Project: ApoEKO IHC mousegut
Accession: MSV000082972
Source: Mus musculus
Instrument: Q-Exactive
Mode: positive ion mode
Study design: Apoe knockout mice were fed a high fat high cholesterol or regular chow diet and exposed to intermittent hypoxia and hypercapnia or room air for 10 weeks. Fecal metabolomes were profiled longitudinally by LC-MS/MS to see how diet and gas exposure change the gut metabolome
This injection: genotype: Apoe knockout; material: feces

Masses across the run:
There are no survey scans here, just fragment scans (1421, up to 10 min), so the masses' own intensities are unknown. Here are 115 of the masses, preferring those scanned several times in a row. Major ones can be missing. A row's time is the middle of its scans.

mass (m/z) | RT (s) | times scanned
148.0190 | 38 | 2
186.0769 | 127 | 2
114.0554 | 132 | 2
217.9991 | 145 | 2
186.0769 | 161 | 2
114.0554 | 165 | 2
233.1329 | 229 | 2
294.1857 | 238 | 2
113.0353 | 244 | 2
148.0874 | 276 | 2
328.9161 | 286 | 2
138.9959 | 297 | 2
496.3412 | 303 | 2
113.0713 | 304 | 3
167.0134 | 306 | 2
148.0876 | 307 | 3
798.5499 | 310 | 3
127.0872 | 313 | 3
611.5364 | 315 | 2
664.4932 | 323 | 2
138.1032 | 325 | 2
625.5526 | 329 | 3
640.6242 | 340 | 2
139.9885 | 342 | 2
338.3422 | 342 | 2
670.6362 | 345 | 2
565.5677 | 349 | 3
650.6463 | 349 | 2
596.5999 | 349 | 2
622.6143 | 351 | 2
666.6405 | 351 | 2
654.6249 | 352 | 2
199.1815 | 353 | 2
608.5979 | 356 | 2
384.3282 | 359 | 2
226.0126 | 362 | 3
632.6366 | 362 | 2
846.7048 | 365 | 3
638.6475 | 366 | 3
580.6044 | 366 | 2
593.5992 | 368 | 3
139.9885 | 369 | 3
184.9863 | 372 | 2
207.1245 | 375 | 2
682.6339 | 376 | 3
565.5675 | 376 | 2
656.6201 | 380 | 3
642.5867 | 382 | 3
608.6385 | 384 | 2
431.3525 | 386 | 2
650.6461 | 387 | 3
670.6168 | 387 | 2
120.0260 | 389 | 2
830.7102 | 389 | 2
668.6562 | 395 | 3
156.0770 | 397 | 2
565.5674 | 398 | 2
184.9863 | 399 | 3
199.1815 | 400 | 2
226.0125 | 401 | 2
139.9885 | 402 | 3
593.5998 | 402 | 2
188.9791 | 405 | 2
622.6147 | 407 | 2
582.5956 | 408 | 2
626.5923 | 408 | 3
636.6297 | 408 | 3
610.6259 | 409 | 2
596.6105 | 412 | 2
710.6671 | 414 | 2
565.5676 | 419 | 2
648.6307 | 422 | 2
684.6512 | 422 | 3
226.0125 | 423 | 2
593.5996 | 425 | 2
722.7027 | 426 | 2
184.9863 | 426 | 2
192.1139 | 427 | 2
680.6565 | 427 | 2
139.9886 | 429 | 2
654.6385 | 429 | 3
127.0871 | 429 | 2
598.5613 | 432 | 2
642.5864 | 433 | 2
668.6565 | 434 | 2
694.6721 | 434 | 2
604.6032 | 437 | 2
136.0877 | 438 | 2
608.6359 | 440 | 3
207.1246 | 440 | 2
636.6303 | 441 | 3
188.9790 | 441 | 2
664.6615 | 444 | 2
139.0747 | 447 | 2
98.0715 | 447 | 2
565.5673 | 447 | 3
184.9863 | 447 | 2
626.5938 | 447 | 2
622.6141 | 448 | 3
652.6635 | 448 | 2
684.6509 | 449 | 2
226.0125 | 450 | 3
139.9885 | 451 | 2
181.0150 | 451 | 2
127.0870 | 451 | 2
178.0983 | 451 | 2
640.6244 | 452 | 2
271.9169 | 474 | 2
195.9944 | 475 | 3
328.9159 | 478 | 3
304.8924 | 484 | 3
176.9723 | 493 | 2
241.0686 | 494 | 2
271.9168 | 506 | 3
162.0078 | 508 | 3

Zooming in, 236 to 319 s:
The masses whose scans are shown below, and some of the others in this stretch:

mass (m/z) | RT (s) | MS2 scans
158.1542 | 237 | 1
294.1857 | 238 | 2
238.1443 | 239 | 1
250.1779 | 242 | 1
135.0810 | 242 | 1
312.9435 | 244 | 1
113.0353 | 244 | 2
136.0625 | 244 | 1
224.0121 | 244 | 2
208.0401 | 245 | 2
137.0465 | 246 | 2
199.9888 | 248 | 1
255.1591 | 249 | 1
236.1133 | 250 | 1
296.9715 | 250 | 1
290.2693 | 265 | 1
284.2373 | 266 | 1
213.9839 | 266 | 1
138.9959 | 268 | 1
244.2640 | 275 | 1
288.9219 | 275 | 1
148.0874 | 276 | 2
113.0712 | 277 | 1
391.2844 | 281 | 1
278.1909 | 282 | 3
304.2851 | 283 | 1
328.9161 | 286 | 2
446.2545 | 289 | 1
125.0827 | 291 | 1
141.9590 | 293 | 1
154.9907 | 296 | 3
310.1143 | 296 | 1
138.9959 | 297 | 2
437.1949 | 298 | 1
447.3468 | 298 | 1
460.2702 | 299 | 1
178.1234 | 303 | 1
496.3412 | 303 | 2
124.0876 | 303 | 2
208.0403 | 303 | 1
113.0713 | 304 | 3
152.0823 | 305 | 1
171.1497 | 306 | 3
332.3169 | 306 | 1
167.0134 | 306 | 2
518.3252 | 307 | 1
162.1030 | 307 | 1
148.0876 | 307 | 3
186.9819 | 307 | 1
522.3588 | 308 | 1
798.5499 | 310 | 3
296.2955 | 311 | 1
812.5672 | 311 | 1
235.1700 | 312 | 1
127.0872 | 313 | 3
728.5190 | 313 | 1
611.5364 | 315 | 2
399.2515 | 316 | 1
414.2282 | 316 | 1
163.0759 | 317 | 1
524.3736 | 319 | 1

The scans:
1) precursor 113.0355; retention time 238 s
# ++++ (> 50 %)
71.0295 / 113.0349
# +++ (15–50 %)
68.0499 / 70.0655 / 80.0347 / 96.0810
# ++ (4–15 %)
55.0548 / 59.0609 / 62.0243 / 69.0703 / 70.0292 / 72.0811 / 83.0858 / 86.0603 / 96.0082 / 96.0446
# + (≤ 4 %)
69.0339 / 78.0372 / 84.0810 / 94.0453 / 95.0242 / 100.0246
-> The ion is C4H5N2O2+. Much of the strong signal is not assigned to this ion.

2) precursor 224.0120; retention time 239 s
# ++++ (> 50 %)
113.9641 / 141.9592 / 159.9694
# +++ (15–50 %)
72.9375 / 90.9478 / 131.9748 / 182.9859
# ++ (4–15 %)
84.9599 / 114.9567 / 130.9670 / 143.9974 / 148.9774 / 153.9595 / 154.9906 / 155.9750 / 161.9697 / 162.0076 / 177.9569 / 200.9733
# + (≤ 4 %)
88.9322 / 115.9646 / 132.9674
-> Likely inorganic or metal-containing ion. Confidence 0.80.

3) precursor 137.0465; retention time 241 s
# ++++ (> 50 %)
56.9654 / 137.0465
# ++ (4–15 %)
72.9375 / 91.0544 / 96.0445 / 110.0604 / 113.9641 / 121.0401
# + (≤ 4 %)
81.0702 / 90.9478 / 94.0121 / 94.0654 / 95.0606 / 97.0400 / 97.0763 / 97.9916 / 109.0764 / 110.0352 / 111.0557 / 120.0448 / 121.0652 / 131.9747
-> Tentative composition C5H5N4O+. This spectrum alone may not be enough to confirm it.

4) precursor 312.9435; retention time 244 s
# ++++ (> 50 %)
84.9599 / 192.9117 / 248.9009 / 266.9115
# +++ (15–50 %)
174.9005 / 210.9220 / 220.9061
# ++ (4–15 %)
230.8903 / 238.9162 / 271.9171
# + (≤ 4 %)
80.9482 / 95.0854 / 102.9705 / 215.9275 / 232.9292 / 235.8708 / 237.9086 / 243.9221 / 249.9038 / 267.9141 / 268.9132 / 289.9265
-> Likely inorganic or metal-containing ion. Confidence 0.80.

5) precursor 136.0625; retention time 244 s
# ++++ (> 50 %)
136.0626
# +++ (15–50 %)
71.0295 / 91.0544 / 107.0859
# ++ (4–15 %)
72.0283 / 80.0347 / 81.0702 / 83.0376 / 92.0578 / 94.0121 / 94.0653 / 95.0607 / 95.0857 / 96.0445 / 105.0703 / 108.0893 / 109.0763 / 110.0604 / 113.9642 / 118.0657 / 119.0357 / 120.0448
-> Tentative composition C5H6N5+.

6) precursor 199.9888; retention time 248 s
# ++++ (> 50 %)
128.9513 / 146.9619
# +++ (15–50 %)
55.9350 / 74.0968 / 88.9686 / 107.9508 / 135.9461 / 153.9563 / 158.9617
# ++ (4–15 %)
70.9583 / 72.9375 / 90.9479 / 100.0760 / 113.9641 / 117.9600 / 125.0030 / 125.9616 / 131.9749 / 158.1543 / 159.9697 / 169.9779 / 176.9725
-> Likely inorganic or metal-containing ion. Confidence 0.80.

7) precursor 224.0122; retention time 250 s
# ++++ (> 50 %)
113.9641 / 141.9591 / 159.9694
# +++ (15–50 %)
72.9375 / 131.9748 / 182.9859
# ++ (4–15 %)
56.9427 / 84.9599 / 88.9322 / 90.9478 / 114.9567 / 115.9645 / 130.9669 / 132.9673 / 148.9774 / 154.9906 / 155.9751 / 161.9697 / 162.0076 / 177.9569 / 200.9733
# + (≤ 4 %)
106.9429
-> Likely inorganic or metal-containing ion. Confidence 0.80.

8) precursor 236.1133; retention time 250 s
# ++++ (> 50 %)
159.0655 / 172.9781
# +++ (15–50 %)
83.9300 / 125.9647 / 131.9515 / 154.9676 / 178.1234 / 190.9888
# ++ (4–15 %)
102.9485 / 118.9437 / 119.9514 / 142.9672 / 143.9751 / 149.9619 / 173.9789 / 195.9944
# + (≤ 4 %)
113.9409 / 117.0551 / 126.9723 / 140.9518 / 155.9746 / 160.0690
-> The ion is C9H18NO6+. Much of the strong signal is not assigned to this ion.

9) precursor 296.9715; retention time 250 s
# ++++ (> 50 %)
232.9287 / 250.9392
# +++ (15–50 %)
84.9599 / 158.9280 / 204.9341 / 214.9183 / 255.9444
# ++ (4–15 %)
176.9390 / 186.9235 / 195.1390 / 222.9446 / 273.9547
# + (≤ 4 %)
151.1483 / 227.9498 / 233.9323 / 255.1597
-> Likely inorganic or metal-containing ion. Confidence 0.80.

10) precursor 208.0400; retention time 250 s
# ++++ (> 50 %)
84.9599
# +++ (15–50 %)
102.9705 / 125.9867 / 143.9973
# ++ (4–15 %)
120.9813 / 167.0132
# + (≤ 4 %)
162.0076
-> Probably not a sample metabolite as such: calcium adduct ion, CaC7H10N3O2+. Confidence 0.80.

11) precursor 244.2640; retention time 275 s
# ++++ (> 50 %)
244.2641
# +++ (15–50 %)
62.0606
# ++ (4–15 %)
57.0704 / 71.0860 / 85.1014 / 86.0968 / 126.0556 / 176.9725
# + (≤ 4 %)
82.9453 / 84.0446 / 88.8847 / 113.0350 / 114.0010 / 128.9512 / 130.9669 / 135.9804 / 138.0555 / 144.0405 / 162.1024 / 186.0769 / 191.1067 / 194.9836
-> Ion C15H34NO+, likely [M+H]+ of C15H33NO; structure open. Confidence 0.75.
Assigned peaks: 244.2641 = precursor | 86.0968 = C5H12N+ | 85.1014 = C6H13+ | 71.0860 = C5H11+ | 62.0606 = C2H8NO+ | 57.0704 = C4H9+
Candidates for C15H33NO [M+H]+, with the chance of each: 2-(tridecan-2-ylamino)ethanol, CCCCCCCCCCCC(C)NCCO: 10% | not listed: 90%

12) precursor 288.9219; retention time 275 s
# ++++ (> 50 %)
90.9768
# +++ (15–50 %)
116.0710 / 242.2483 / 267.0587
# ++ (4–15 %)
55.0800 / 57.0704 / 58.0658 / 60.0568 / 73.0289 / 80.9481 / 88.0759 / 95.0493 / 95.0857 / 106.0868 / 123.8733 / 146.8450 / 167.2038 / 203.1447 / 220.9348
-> Fragments with one fitting formula: 88.0759 C4H10NO+, 73.0289 C3H5O2+, 57.0704 C4H9+.

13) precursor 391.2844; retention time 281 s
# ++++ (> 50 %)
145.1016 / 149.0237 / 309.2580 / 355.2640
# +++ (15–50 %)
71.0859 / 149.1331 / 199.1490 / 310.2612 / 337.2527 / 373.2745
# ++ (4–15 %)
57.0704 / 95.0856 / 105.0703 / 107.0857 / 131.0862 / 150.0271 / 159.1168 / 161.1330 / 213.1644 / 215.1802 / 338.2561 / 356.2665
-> Formula C24H38O4, ion [M+H]+. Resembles 12-Ketolithocholic acid (CC(CCC(=O)O)C1CCC2C3CCC4CC(O)CCC4(C)C3CC(=O)C12C) but not peak for peak; possibly an isomer.
Assigned peaks: 373.2745 = C24H37O3+ (H2O lost) | 355.2640 = C24H35O2+ (2 H2O lost) | 337.2527 = C24H33O+ (3 H2O lost) | 309.2580 = C23H33+ | 215.1802 = C16H23+ | 213.1644 = C16H21+ | 199.1490 = C15H19+ | 161.1330 = C12H17+ | 159.1168 = C12H15+ | 149.1331 = C11H17+ | 149.0237 = C8H5O3+ | 145.1016 = C11H13+ | 107.0857 = C8H11+ | 105.0703 = C8H9+ | 95.0856 = C7H11+

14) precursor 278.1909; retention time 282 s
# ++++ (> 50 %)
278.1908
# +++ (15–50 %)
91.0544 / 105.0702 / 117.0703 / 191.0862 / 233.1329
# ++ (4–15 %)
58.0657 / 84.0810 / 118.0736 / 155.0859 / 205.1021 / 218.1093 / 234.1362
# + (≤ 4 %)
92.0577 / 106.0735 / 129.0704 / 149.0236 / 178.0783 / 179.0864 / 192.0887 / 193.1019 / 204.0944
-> [M+H]+, C20H23N, CN(C)CCC=C1c2ccccc2CCc2ccccc21, Amitriptyline [level 2].
Assigned peaks: 278.1908 = precursor | 233.1329 = C18H17+ (C2H7N lost) | 218.1093 = C17H14+• | 205.1021 = C16H13+ from *C=C1c2ccccc2CCc2ccccc21 | 193.1019 = C15H13+ (C5H11N lost) | 191.0862 = C15H11+ (C5H13N lost) | 179.0864 = C14H11+ (C6H13N lost) | 155.0859 = C12H11+ | 129.0704 = C10H9+ | 117.0703 = C9H9+ | 105.0702 = C8H9+ | 91.0544 = C7H7+ benzyl/tropylium | 84.0810 = C5H10N+ | 58.0657 = C3H8N+ dimethyliminium

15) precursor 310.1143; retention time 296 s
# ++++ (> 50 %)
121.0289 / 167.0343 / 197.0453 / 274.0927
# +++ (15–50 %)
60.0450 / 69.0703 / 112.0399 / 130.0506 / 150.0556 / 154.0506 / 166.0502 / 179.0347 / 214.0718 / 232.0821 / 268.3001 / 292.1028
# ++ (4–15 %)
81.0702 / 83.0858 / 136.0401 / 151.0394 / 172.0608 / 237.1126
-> Tentatively N-acetylneuraminate, CC(=O)NC1C(O)CC(O)(C(=O)O)OC1C(O)C(O)CO or a related isomer (C11H19NO9, [M+H]+). Confidence 0.65. Class: Organooxygen compounds.
Assigned peaks: 292.1028 = C11H18NO8+ (H2O lost) | 274.0927 = C11H16NO7+ (2 H2O lost) | 232.0821 = C9H14NO6+ (C2H6O3 lost) | 214.0718 = C9H12NO5+ | 197.0453 = C9H9O5+ | 179.0347 = C9H7O4+ | 172.0608 = C7H10NO4+ | 167.0343 = C8H7O4+ | 166.0502 = C8H8NO3+ | 154.0506 = C7H8NO3+ | 151.0394 = C8H7O3+ | 150.0556 = C8H8NO2+ | 136.0401 = C7H6NO2+ | 130.0506 = C5H8NO3+ | 121.0289 = C7H5O2+ | 112.0399 = C5H6NO2+ | 83.0858 = C6H11+ | 81.0702 = C6H9+ | 69.0703 = C5H9+ | 60.0450 = C2H6NO+
Candidates for C11H19NO9 [M+H]+, with the chance of each: N-acetylneuraminate, CC(=O)NC1C(O)CC(O)(C(=O)O)OC1C(O)C(O)CO: 19% | Aceneuramic acid, CC(=O)NC(C(O)CC(=O)C(=O)O)C(O)C(O)C(O)CO: 19% | CC(=O)NC1C(O)CC(O)(C(=O)O)OC(CO)C(O)C1O: 6% | CC(=O)NC(C(O)C(O)CO)C1OC(O)(C(=O)O)CC1O: 5% | CC(=O)NC1C(O)CC(O)(C(=O)O)OC(C(O)CO)C1O: 5% | not listed: 46%

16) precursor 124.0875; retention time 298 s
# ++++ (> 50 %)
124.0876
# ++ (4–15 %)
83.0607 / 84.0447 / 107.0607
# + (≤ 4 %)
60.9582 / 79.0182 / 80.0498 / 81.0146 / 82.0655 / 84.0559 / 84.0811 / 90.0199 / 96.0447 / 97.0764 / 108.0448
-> The ion is C6H10N3+. Confidence 1.00. Class: Diazines.
Assigned peaks: 124.0876 = precursor | 107.0607 = C6H7N2+ (NH3 lost) | 97.0764 = C5H9N2+ (HCN lost) | 84.0811 = C5H10N+ (CN2 lost) | 84.0559 = C3H6N3+ (C3H4 lost) | 83.0607 = C4H7N2+ (C2H3N lost) | 82.0655 = C5H8N+ (CH2N2 lost) | 80.0498 = C5H6N+ (CH4N2 lost)

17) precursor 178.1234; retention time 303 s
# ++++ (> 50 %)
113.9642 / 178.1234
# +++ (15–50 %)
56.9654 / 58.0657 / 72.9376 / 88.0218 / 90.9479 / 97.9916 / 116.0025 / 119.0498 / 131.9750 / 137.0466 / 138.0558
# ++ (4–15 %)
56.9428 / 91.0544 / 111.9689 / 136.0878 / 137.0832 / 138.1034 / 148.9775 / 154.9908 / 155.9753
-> Tentative composition C11H16NO+. This spectrum alone may not be enough to confirm it. Much of the strong signal is not assigned to this ion.

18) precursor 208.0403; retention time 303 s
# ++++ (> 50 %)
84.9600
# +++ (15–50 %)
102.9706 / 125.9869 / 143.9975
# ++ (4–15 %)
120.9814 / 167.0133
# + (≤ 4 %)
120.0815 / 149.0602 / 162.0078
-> Probably not a sample metabolite as such: calcium adduct ion, CaC7H10N3O2+. Confidence 0.80.

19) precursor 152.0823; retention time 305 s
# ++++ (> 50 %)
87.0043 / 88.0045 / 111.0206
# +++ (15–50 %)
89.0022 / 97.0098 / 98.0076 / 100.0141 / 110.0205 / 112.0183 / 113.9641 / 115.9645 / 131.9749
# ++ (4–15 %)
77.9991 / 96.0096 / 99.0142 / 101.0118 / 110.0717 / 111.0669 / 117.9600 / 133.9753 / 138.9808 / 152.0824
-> Tentative composition C7H10N3O+. This spectrum alone may not be enough to confirm it. Much of the strong signal is not assigned to this ion.

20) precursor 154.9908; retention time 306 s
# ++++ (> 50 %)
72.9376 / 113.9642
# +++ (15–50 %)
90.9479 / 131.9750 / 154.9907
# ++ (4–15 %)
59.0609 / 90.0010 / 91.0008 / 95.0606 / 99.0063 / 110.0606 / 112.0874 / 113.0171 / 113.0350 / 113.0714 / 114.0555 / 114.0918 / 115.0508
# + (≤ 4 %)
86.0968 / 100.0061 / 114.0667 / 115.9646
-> Likely inorganic or metal-containing ion. Confidence 0.80.

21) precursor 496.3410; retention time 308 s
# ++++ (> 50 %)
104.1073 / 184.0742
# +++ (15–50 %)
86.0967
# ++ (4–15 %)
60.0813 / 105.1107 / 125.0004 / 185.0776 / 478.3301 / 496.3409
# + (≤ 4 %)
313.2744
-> LPC 16:0, C24H50NO7P, [M+H]+; lysophosphatidylcholine by its class-specific fragments.
Assigned peaks: 496.3409 = precursor | 478.3301 = C24H49NO6P+ (H2O lost) | 184.0742 = C5H15NO4P+ | 125.0004 = C2H6O4P+ | 104.1073 = C5H14NO+ | 86.0967 = C5H12N+ | 60.0813 = C3H10N+

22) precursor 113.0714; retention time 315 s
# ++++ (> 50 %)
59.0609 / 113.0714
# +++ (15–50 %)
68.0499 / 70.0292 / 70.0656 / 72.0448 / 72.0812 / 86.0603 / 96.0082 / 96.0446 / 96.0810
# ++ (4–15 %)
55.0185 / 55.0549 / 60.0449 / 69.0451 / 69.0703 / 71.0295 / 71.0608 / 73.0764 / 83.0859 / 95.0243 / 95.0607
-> Tentative composition C5H9N2O+. Confidence 0.75.
Assigned peaks: 113.0714 = precursor | 96.0446 = C5H6NO+ (NH3 lost) | 95.0607 = C5H7N2+ (H2O lost) | 86.0603 = C4H8NO+ (HCN lost) | 72.0448 = C3H6NO+ (C2H3N lost) | 71.0608 = C3H7N2+ (C2H2O lost) | 70.0656 = C4H8N+ (HNCO lost) | 70.0292 = C3H4NO+ (C2H5N lost) | 69.0451 = C3H5N2+ (C2H4O lost) | 68.0499 = C4H6N+ (CH3NO lost) | 60.0449 = C2H6NO+ (C3H3N lost) | 59.0609 = C2H7N2+ (C3H2O lost) | 55.0549 = C4H7+ (CH2N2O lost) | 55.0185 = C3H3O+ (C2H6N2 lost)

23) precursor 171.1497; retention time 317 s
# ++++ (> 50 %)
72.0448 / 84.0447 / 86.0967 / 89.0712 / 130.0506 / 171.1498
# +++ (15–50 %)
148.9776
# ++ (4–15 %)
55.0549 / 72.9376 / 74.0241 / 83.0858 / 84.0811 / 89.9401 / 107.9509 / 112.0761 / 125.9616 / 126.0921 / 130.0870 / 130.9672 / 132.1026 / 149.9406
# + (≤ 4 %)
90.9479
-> Ion C9H19N2O+, likely [M+H]+ of C9H18N2O; structure open. Confidence 0.85.
Assigned peaks: 171.1498 = precursor | 126.0921 = C7H12NO+ (C2H7N lost) | 112.0761 = C6H10NO+ (C3H9N lost) | 89.0712 = C3H9N2O+ (C6H10 lost) | 86.0967 = C5H12N+ (C4H7NO lost) | 84.0811 = C5H10N+ (C4H9NO lost) | 84.0447 = C4H6NO+ (C5H13N lost) | 83.0858 = C6H11+ (C3H8N2O lost) | 72.0448 = C3H6NO+ (C6H13N lost) | 55.0549 = C4H7+
Candidates for C9H18N2O [M+H]+, with the chance of each: 3-Cyclohexyl-1,1-dimethylurea, CN(C)C(=O)NC1CCCCC1: 43% | not listed: 57%

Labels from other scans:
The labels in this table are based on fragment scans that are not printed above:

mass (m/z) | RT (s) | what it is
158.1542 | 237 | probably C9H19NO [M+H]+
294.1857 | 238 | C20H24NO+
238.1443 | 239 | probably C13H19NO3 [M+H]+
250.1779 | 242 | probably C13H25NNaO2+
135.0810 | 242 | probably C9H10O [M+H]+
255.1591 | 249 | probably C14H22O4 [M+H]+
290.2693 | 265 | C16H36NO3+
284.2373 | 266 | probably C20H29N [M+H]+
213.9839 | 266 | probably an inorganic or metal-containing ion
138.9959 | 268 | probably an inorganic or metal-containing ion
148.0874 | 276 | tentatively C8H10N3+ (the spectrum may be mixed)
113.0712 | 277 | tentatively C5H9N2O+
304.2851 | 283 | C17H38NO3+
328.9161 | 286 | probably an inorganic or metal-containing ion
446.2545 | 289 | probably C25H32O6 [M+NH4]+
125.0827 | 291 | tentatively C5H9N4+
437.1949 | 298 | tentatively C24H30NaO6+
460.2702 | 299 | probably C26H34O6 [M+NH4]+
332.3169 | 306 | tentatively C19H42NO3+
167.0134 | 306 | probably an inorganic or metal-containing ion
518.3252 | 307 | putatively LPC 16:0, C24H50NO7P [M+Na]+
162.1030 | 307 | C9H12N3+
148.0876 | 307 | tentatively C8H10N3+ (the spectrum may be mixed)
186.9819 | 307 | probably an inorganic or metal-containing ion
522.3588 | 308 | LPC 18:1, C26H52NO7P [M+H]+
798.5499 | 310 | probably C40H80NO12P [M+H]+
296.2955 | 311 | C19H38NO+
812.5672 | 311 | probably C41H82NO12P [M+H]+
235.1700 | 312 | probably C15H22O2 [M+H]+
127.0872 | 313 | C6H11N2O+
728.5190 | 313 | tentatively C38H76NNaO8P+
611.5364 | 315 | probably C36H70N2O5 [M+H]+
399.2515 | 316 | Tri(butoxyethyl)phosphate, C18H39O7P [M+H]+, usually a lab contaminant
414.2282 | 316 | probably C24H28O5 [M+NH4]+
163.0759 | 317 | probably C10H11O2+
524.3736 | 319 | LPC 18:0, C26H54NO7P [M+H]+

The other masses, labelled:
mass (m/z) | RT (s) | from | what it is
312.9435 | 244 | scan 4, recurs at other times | probably an inorganic or metal-containing ion (perhaps background, or a peak's tail)
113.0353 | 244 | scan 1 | probably C4H5N2O2+ (the spectrum may be mixed)
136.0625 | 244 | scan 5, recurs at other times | tentatively C5H6N5+ (perhaps background, or a peak's tail)
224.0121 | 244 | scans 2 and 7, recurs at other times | probably an inorganic or metal-containing ion (perhaps background, or a peak's tail)
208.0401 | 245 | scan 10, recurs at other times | probably a calcium adduct ion (perhaps background, or a peak's tail)
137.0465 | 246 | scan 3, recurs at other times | tentatively C5H5N4O+ (perhaps background, or a peak's tail)
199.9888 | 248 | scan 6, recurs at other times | probably an inorganic or metal-containing ion (perhaps background, or a peak's tail)
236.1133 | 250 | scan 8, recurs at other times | probably C9H18NO6+ (the spectrum may be mixed) (perhaps background, or a peak's tail)
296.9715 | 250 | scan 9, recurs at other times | probably an inorganic or metal-containing ion (perhaps background, or a peak's tail)
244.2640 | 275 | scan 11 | probably C15H33NO [M+H]+
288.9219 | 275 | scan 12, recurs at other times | unknown (perhaps background, or a peak's tail)
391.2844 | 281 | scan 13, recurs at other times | tentatively 12-Ketolithocholic acid or an isomer, C24H38O4 [M+H]+ (perhaps background, or a peak's tail)
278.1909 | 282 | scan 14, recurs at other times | putatively Amitriptyline, C20H23N [M+H]+ (perhaps background, or a peak's tail)
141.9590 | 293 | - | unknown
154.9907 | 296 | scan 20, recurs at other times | probably an inorganic or metal-containing ion (perhaps background, or a peak's tail)
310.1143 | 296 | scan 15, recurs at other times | tentatively N-acetylneuraminate or an isomer, C11H19NO9 [M+H]+ (perhaps background, or a peak's tail)
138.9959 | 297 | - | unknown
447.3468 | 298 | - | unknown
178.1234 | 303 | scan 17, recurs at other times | tentatively C11H16NO+ (the spectrum may be mixed) (perhaps background, or a peak's tail)
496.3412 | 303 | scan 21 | LPC 16:0, C24H50NO7P [M+H]+
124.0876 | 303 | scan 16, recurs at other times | C6H10N3+ (perhaps background, or a peak's tail)
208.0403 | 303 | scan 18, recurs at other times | probably a calcium adduct ion (perhaps background, or a peak's tail)
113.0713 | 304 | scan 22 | tentatively C5H9N2O+
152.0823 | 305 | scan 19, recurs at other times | tentatively C7H10N3O+ (the spectrum may be mixed) (perhaps background, or a peak's tail)
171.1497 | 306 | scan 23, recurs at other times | probably C9H18N2O [M+H]+ (perhaps background, or a peak's tail)